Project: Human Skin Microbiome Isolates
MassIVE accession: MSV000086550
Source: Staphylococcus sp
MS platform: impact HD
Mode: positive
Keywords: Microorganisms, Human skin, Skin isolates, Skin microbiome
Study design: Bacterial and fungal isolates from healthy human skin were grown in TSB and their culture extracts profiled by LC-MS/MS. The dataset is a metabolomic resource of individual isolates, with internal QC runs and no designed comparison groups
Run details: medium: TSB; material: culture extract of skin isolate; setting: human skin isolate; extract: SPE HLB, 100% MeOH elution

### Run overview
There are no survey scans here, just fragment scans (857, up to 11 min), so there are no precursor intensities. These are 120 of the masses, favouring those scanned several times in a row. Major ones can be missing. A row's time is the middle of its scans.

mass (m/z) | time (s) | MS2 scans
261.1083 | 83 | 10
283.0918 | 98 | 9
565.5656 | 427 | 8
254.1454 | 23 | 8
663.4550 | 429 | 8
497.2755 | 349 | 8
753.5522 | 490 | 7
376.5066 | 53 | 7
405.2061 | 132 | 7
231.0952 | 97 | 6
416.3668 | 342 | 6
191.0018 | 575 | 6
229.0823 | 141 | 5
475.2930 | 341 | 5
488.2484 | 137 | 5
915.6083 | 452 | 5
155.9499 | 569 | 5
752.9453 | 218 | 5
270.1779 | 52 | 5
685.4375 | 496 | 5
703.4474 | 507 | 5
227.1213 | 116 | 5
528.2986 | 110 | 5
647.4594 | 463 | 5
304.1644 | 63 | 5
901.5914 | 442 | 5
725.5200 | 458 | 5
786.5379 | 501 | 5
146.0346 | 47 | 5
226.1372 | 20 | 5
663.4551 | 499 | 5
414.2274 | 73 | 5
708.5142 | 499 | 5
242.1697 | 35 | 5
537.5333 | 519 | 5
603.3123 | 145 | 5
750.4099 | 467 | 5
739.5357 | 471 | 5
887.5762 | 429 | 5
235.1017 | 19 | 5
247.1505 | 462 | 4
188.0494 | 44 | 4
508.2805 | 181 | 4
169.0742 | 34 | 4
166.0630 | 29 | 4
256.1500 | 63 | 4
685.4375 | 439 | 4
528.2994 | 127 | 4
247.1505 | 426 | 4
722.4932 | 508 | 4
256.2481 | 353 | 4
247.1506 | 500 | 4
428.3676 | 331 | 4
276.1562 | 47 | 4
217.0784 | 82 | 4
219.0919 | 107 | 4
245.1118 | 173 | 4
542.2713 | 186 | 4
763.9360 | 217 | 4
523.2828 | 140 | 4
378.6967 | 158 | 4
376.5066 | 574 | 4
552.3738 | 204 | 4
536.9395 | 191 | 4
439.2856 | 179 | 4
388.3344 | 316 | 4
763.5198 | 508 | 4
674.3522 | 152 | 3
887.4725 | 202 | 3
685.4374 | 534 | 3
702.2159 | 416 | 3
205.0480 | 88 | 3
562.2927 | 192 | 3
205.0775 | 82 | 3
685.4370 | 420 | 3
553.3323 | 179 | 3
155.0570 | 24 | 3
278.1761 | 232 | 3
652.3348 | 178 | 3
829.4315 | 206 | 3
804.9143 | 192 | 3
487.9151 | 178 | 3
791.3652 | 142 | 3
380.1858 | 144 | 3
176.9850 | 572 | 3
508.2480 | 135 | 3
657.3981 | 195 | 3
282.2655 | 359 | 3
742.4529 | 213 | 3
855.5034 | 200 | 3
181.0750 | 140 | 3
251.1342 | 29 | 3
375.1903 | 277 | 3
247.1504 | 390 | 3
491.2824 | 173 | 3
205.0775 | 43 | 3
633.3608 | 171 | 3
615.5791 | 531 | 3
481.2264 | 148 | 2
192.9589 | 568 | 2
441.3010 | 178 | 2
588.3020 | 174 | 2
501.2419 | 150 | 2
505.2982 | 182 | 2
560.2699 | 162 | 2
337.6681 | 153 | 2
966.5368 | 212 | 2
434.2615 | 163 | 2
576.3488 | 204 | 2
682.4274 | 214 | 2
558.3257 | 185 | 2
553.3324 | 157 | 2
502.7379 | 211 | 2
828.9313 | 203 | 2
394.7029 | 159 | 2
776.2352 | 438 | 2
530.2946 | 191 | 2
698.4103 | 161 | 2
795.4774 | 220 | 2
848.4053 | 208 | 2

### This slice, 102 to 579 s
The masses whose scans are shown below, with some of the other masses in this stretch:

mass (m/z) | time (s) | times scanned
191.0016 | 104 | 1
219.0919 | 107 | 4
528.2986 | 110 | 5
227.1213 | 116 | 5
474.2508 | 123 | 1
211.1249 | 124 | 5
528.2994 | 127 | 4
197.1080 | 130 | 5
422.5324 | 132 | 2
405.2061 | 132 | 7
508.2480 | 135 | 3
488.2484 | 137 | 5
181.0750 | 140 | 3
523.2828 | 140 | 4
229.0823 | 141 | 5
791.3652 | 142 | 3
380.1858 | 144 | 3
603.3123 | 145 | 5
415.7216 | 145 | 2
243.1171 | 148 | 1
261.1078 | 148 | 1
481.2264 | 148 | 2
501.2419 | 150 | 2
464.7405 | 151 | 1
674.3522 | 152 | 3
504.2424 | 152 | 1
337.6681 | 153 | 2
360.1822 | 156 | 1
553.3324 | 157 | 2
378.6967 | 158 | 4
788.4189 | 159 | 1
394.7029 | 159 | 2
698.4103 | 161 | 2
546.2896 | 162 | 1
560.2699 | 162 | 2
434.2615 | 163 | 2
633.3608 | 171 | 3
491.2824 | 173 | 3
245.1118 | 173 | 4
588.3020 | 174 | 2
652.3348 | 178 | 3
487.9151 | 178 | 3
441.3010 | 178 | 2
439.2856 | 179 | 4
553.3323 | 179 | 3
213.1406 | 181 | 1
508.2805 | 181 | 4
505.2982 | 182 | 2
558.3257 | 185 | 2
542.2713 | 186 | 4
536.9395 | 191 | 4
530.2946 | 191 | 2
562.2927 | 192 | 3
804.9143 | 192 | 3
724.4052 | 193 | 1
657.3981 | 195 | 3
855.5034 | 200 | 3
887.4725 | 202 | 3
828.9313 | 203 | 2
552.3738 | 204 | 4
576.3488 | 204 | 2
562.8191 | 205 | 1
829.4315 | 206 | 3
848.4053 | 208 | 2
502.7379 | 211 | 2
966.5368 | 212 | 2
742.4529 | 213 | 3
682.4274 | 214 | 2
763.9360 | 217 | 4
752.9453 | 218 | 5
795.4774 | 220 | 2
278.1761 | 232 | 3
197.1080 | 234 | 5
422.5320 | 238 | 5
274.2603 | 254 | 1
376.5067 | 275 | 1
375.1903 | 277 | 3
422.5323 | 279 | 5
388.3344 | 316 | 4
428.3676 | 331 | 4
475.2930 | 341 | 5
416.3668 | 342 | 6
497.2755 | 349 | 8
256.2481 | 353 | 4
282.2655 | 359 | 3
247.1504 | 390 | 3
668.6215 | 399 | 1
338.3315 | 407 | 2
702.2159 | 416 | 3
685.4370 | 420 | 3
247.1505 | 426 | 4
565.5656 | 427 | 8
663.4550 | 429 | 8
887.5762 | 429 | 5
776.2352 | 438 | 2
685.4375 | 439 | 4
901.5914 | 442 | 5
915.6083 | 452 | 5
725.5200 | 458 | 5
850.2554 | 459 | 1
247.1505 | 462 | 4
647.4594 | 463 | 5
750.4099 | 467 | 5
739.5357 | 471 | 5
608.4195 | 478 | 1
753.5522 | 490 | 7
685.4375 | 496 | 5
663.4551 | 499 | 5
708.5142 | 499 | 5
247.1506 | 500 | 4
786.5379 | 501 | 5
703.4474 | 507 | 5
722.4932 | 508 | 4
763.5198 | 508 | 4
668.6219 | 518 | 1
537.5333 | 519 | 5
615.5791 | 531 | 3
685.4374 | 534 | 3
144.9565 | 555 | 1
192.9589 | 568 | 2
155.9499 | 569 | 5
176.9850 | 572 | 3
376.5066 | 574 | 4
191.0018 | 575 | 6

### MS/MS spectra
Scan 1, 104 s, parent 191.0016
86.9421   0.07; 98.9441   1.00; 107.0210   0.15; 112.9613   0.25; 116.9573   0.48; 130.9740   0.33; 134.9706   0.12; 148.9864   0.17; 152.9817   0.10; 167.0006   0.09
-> Likely inorganic or metal-containing ion. Estimated probability 0.80.

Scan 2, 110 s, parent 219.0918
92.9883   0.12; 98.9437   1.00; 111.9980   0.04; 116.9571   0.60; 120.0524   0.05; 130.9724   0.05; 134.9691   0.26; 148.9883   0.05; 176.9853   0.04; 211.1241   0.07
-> Likely inorganic or metal-containing ion. Estimated probability 0.80.

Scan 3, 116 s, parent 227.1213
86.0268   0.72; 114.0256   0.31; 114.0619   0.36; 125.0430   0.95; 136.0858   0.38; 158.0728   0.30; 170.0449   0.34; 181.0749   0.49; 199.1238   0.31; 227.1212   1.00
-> Formula: undetermined. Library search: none.

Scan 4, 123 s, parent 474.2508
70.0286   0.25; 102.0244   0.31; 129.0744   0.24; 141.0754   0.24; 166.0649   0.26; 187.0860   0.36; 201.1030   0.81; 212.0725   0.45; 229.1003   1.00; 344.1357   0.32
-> Fragments with one fitting formula: 70.0286 C3H4NO+. Formula: undetermined. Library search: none.

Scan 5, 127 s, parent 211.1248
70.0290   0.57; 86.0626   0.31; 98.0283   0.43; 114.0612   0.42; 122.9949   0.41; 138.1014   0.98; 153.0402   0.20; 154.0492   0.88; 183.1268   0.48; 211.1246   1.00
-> Formula: undetermined. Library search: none.

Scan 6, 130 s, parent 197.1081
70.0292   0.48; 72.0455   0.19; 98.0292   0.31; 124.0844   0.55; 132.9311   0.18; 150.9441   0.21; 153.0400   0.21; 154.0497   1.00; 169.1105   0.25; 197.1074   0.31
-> Formula: undetermined. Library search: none.

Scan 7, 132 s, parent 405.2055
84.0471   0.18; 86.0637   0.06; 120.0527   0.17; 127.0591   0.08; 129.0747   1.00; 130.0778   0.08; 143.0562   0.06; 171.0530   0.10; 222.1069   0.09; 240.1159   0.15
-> Reads as magnesium adduct ion (MgC14H34N2O8Na+). Estimated probability 0.58.

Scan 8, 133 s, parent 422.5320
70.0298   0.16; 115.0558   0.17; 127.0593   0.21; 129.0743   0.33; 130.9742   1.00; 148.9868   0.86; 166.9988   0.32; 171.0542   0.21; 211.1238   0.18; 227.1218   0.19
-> Likely inorganic or metal-containing ion. This scan alone may not settle the call. Estimated probability 0.78.

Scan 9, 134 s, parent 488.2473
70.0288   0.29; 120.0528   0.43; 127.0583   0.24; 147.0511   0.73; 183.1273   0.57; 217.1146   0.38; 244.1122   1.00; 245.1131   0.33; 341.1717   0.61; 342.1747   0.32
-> Fragments with one fitting formula: 70.0288 C3H4NO+. Formula: undetermined. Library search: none.

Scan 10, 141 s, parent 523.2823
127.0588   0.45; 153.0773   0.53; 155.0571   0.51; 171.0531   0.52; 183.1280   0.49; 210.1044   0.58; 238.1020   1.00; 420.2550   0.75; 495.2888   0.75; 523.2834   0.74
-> Fragments with one fitting formula: 153.0773 C6H9N4O+. Formula: undetermined. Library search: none.

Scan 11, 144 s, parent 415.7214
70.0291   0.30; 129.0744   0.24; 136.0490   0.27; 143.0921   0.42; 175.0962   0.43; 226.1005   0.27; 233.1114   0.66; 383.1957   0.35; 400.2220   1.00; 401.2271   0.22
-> Fragments with one fitting formula: 70.0291 C3H4NO+. Formula: undetermined. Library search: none.

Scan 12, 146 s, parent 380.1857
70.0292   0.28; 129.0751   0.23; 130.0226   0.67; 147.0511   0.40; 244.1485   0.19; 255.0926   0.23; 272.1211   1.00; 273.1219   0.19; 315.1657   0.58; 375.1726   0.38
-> Fragments with one fitting formula: 70.0292 C3H4NO+. Formula: undetermined. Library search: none.

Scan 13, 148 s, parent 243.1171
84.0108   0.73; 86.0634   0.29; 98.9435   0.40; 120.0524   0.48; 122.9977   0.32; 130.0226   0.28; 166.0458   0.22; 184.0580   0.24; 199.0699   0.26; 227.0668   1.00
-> Formula: undetermined. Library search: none.

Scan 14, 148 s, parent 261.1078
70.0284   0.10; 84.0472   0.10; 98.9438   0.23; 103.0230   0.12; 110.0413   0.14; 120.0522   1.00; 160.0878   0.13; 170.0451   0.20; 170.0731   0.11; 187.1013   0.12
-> Precursor loses C3H9NO2 to 170.0451. Fragments with one fitting formula: 170.0451 C7H8NO4+, 70.0284 C3H4NO+. Formula: undetermined. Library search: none.

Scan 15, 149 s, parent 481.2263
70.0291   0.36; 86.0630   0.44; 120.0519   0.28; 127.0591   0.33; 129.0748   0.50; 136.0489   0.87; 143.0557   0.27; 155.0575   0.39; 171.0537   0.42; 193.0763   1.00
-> Fragments with one fitting formula: 70.0291 C3H4NO+. Formula: undetermined. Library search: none.

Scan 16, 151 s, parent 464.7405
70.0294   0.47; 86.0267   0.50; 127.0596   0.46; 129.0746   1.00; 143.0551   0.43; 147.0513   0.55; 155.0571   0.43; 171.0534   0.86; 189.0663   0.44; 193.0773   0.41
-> Formula: undetermined. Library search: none.

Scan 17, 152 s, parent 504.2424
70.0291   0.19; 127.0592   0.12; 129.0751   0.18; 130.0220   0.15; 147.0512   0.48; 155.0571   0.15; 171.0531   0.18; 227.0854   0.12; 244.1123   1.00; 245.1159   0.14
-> Fragments with one fitting formula: 70.0291 C3H4NO+. Formula: undetermined. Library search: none.

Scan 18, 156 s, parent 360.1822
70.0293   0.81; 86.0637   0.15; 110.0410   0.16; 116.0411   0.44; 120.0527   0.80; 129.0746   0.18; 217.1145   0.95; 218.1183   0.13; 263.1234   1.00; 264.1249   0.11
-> Fragments with one fitting formula: 70.0293 C3H4NO+. Formula: undetermined. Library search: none.

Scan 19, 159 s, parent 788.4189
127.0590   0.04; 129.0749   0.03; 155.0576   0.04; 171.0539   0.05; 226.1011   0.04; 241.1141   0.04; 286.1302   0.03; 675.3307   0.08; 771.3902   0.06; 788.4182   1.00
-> Precursor loses NH3 to 771.3902. Formula: undetermined. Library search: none.

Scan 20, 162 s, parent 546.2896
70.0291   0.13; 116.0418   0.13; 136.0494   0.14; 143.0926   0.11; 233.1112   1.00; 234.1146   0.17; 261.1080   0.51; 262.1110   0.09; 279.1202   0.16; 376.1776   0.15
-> Fragments with one fitting formula: 143.0926 C5H11N4O+, 70.0291 C3H4NO+. Formula: undetermined. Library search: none.

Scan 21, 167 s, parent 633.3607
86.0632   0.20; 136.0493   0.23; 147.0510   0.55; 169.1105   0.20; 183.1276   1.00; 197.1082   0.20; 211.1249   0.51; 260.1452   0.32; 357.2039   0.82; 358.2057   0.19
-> Formula: undetermined. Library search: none.

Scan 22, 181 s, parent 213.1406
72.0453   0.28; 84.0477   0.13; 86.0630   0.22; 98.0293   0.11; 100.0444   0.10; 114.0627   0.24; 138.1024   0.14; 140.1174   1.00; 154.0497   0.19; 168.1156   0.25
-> Formula: undetermined. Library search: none.

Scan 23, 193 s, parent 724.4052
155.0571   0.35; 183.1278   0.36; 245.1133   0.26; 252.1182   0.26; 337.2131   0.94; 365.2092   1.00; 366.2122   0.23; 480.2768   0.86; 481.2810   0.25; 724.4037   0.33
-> Formula: undetermined. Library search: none.

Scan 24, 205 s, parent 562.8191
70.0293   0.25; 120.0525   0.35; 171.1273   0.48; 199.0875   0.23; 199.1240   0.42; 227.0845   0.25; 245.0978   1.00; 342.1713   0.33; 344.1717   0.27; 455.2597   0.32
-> Fragments with one fitting formula: 70.0293 C3H4NO+. Formula: undetermined. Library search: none.

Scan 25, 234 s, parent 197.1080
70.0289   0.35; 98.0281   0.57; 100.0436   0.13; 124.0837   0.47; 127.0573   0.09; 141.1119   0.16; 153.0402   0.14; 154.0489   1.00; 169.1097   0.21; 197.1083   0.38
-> Formula: undetermined. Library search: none.

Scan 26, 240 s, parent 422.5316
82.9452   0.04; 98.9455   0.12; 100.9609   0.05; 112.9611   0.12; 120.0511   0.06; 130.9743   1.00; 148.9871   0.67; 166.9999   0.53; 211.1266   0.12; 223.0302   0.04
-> Likely inorganic or metal-containing ion. Estimated probability 0.80.

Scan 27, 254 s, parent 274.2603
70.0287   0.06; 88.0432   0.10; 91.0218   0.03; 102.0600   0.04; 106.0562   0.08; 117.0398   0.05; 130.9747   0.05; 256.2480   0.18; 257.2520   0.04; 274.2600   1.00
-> Precursor loses H2O to 256.2480. Fragments with one fitting formula: 70.0287 C3H4NO+. Formula: undetermined. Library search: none.

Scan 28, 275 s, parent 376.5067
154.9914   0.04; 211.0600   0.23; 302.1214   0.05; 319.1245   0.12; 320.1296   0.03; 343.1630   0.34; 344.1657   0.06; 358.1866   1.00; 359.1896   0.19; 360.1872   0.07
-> Likely inorganic or metal-containing ion. This scan alone may not settle the call. Estimated probability 0.63.

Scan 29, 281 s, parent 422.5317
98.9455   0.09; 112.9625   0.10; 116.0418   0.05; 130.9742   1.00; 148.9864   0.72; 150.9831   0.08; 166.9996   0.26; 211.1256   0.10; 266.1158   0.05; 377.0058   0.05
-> Likely inorganic or metal-containing ion. Estimated probability 0.80.

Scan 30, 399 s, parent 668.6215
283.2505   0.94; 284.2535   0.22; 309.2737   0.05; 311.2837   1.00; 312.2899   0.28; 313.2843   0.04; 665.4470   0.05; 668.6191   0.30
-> Tentative composition C41H82NO5+. This scan alone may not settle the call.

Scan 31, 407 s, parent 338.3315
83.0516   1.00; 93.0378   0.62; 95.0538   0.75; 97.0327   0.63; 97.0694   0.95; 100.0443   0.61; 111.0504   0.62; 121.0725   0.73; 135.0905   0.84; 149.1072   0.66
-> Formula: undetermined. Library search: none.

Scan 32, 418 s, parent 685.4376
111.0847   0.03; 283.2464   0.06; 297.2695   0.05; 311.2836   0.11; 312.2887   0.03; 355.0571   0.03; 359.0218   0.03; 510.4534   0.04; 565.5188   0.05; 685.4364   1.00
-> Composition C42H63NaO4P+; not identified further. This ion alone may not settle the call.

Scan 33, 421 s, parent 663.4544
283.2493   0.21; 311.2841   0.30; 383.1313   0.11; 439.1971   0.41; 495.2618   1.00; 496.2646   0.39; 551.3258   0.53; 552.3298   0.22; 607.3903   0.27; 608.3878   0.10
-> Composition C42H64O4P+; not identified further. This scan alone may not settle the call.

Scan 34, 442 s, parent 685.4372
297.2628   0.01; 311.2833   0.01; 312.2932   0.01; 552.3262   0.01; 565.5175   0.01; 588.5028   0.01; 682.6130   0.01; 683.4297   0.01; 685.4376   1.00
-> Tentative composition C37H67O7P2+. This scan alone may not settle the call.

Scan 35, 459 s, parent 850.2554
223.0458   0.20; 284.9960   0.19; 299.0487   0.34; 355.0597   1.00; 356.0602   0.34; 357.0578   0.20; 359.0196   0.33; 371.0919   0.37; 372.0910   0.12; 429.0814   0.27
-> Tentative composition C42H44NO18+. This ion alone may not settle the call. Estimated probability 0.78.
Peak formulas, by exact mass:
223.0458: C7H11O8+
284.9960: C6H7NO12+•
371.0919: C23H15O5+
429.0814: C21H17O10+

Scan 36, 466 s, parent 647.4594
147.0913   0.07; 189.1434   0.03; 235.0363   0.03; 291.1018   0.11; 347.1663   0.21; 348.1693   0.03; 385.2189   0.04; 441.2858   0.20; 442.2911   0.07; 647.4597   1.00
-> Composition C42H64O3P+; not identified further. This scan alone may not settle the call.

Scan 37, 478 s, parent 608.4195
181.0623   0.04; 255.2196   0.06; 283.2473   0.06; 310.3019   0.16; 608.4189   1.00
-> Tentative composition C31H64NO6P2+. This scan alone may not settle the call.

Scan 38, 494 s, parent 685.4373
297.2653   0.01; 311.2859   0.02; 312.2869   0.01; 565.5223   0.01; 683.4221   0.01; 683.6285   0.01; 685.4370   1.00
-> Composition C42H63NaO4P+; not identified further. This ion alone may not settle the call.

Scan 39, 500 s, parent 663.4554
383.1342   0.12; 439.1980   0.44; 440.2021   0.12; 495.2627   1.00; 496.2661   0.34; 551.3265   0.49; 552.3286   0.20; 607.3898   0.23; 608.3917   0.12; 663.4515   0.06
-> Neutral formula C42H63O4P ([M+H]+); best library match Tris(2,4-di-tert-butylphenyl)phosphate, SMILES C(C)(C)(C)c1ccc(OP(=O)(Oc2ccc(C(C)(C)C)cc2C(C)(C)C)Oc2ccc(C(C)(C)C)cc2C(C)(C)C)c(C(C)(C)C)c1. Belongs to Organic acids and derivatives / Organic phosphoric acids and derivatives.
Peak formulas, by exact mass:
551.3265: C34H48O4P+ loss of C8H16
607.3898: C38H56O4P+ loss of C4H8
663.4515: C42H64O4P+ precursor

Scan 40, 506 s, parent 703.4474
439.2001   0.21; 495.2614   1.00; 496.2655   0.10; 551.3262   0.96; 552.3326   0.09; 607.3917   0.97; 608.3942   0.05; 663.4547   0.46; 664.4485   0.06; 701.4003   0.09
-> Tentative composition C42H65NaO5P+. Estimated probability 0.87.
Peak formulas, by exact mass:
439.2001: C24H33NaO4P+
551.3262: C32H49NaO4P+ loss of C10H16O
607.3917: C38H56O4P+ loss of C4H9NaO
663.4547: C42H64O4P+ loss of HNaO

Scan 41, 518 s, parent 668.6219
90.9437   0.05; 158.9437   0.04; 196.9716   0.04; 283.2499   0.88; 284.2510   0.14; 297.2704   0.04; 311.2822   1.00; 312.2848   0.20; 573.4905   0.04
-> Tentative formulas, best first: C41H82NO5+, score 0.13. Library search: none.

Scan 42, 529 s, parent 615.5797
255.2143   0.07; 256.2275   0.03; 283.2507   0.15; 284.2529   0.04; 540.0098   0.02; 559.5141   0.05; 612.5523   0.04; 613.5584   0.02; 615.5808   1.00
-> Tentative composition C38H76N2NaO2+. This scan alone may not settle the call.

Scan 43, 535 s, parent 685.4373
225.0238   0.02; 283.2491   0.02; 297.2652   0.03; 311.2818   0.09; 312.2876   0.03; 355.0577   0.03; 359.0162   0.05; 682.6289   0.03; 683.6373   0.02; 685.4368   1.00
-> Tentative composition C42H63NaO4P+. This ion alone may not settle the call.

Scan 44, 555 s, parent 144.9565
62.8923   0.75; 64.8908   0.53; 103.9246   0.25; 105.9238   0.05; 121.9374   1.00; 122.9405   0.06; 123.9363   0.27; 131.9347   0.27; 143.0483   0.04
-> Likely inorganic or metal-containing ion. Estimated probability 0.80.

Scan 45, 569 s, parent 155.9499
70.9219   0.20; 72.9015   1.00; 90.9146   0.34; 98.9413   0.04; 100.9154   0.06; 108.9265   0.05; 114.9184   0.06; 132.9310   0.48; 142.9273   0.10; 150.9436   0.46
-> Likely inorganic or metal-containing ion. Estimated probability 0.80.

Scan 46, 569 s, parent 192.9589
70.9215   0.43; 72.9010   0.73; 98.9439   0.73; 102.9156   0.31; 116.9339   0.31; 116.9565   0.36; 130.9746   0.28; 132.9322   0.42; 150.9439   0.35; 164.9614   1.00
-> Likely inorganic or metal-containing ion. Estimated probability 0.80.

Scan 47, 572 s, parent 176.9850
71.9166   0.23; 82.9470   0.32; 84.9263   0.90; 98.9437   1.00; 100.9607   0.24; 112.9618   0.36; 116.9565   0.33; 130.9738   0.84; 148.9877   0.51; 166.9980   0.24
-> Likely inorganic or metal-containing ion. Estimated probability 0.80.

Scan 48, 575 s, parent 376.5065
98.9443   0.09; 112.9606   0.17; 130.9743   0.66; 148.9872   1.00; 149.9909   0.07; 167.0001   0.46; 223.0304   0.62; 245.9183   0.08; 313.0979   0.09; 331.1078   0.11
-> Likely inorganic or metal-containing ion. This scan alone may not settle the call. Estimated probability 0.77.

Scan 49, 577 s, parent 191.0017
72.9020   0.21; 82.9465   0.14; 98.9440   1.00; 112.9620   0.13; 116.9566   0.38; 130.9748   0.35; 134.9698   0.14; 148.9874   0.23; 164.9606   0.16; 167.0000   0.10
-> Likely inorganic or metal-containing ion. Estimated probability 0.80.

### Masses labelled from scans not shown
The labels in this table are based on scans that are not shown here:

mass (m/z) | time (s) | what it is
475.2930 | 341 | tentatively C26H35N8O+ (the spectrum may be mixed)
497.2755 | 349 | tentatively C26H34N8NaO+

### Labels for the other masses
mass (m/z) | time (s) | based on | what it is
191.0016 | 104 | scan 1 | probably an inorganic or metal-containing ion
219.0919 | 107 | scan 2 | probably an inorganic or metal-containing ion
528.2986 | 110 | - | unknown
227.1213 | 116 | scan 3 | unknown
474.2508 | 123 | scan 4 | unknown
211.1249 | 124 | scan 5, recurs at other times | unknown (perhaps background, or a peak's tail)
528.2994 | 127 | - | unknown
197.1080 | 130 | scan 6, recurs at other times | unknown (perhaps background, or a peak's tail)
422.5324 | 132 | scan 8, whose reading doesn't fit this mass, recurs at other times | unknown (perhaps background, or a peak's tail)
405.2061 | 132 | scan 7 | probably a magnesium adduct ion
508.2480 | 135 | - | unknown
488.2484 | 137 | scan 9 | unknown
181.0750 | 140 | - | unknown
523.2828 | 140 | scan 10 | unknown
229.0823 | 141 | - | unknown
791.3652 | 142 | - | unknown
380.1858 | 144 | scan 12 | unknown
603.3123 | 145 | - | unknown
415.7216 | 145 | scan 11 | unknown
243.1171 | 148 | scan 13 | unknown
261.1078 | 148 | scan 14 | unknown
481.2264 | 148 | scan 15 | unknown
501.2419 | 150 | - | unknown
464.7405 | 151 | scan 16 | unknown
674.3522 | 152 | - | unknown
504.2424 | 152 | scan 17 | unknown
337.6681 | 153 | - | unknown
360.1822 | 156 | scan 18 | unknown
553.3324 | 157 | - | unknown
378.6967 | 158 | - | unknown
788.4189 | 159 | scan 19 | unknown
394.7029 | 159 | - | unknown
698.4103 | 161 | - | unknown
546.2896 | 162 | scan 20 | unknown
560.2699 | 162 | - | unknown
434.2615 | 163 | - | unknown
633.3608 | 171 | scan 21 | unknown
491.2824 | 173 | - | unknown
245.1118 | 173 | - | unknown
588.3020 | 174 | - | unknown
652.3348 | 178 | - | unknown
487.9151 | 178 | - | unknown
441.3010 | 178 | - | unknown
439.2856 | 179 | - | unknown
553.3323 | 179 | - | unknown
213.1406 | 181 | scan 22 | unknown
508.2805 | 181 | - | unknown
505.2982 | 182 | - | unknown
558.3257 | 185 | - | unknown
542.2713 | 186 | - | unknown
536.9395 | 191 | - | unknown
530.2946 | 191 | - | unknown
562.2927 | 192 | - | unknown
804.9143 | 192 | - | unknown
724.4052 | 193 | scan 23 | unknown
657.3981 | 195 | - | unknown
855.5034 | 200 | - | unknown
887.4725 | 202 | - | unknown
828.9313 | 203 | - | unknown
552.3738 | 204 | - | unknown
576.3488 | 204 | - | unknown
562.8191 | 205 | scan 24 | unknown
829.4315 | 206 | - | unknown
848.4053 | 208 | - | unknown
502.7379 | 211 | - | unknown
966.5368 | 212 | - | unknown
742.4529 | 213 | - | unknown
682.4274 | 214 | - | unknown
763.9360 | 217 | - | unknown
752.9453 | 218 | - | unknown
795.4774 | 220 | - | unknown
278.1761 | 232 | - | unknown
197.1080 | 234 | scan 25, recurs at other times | unknown (perhaps background, or a peak's tail)
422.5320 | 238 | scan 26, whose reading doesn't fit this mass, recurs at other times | unknown (perhaps background, or a peak's tail)
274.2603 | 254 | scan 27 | unknown
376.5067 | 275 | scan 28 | probably an inorganic or metal-containing ion
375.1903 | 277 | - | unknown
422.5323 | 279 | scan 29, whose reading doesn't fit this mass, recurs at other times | unknown (perhaps background, or a peak's tail)
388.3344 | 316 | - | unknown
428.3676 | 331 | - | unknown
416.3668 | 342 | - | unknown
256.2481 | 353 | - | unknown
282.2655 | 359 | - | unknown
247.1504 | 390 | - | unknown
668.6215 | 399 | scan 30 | tentatively C41H82NO5+
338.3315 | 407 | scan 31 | unknown
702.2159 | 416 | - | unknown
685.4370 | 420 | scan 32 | probably C42H63NaO4P+
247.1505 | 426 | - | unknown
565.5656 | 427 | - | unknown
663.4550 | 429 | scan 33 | probably C42H64O4P+
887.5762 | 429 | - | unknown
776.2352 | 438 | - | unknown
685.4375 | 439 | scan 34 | tentatively C37H67O7P2+
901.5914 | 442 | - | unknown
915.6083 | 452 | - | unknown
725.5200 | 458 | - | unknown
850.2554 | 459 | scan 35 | tentatively C42H44NO18+
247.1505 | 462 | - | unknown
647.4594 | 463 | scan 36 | probably C42H64O3P+
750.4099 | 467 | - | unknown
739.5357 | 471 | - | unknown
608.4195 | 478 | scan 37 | tentatively C31H64NO6P2+
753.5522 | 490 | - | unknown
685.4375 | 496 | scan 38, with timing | probably [M+Na]+ of the molecule that gives 663.4551 (putatively Tris(2,4-di-tert-butylphenyl)phosphate), usually a lab contaminant
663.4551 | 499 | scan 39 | putatively Tris(2,4-di-tert-butylphenyl)phosphate, C42H63O4P [M+H]+, usually a lab contaminant
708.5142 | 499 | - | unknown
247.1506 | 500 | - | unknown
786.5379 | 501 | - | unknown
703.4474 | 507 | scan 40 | tentatively C42H65NaO5P+
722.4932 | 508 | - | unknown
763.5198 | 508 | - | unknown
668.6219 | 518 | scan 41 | unknown
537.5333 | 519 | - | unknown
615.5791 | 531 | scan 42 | tentatively C38H76N2NaO2+
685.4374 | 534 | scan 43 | tentatively C42H63NaO4P+
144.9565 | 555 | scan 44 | probably an inorganic or metal-containing ion
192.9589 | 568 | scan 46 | probably an inorganic or metal-containing ion
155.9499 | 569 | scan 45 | probably an inorganic or metal-containing ion
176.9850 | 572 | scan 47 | probably an inorganic or metal-containing ion
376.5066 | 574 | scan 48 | probably an inorganic or metal-containing ion
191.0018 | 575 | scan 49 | probably an inorganic or metal-containing ion

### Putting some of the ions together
- At 499 s, 2 masses probably come from one molecule, putatively Tris(2,4-di-tert-butylphenyl)phosphate (C42H63O4P), usually a lab contaminant: 663.4551 [M+H]+ and 685.4375 [M+Na]+.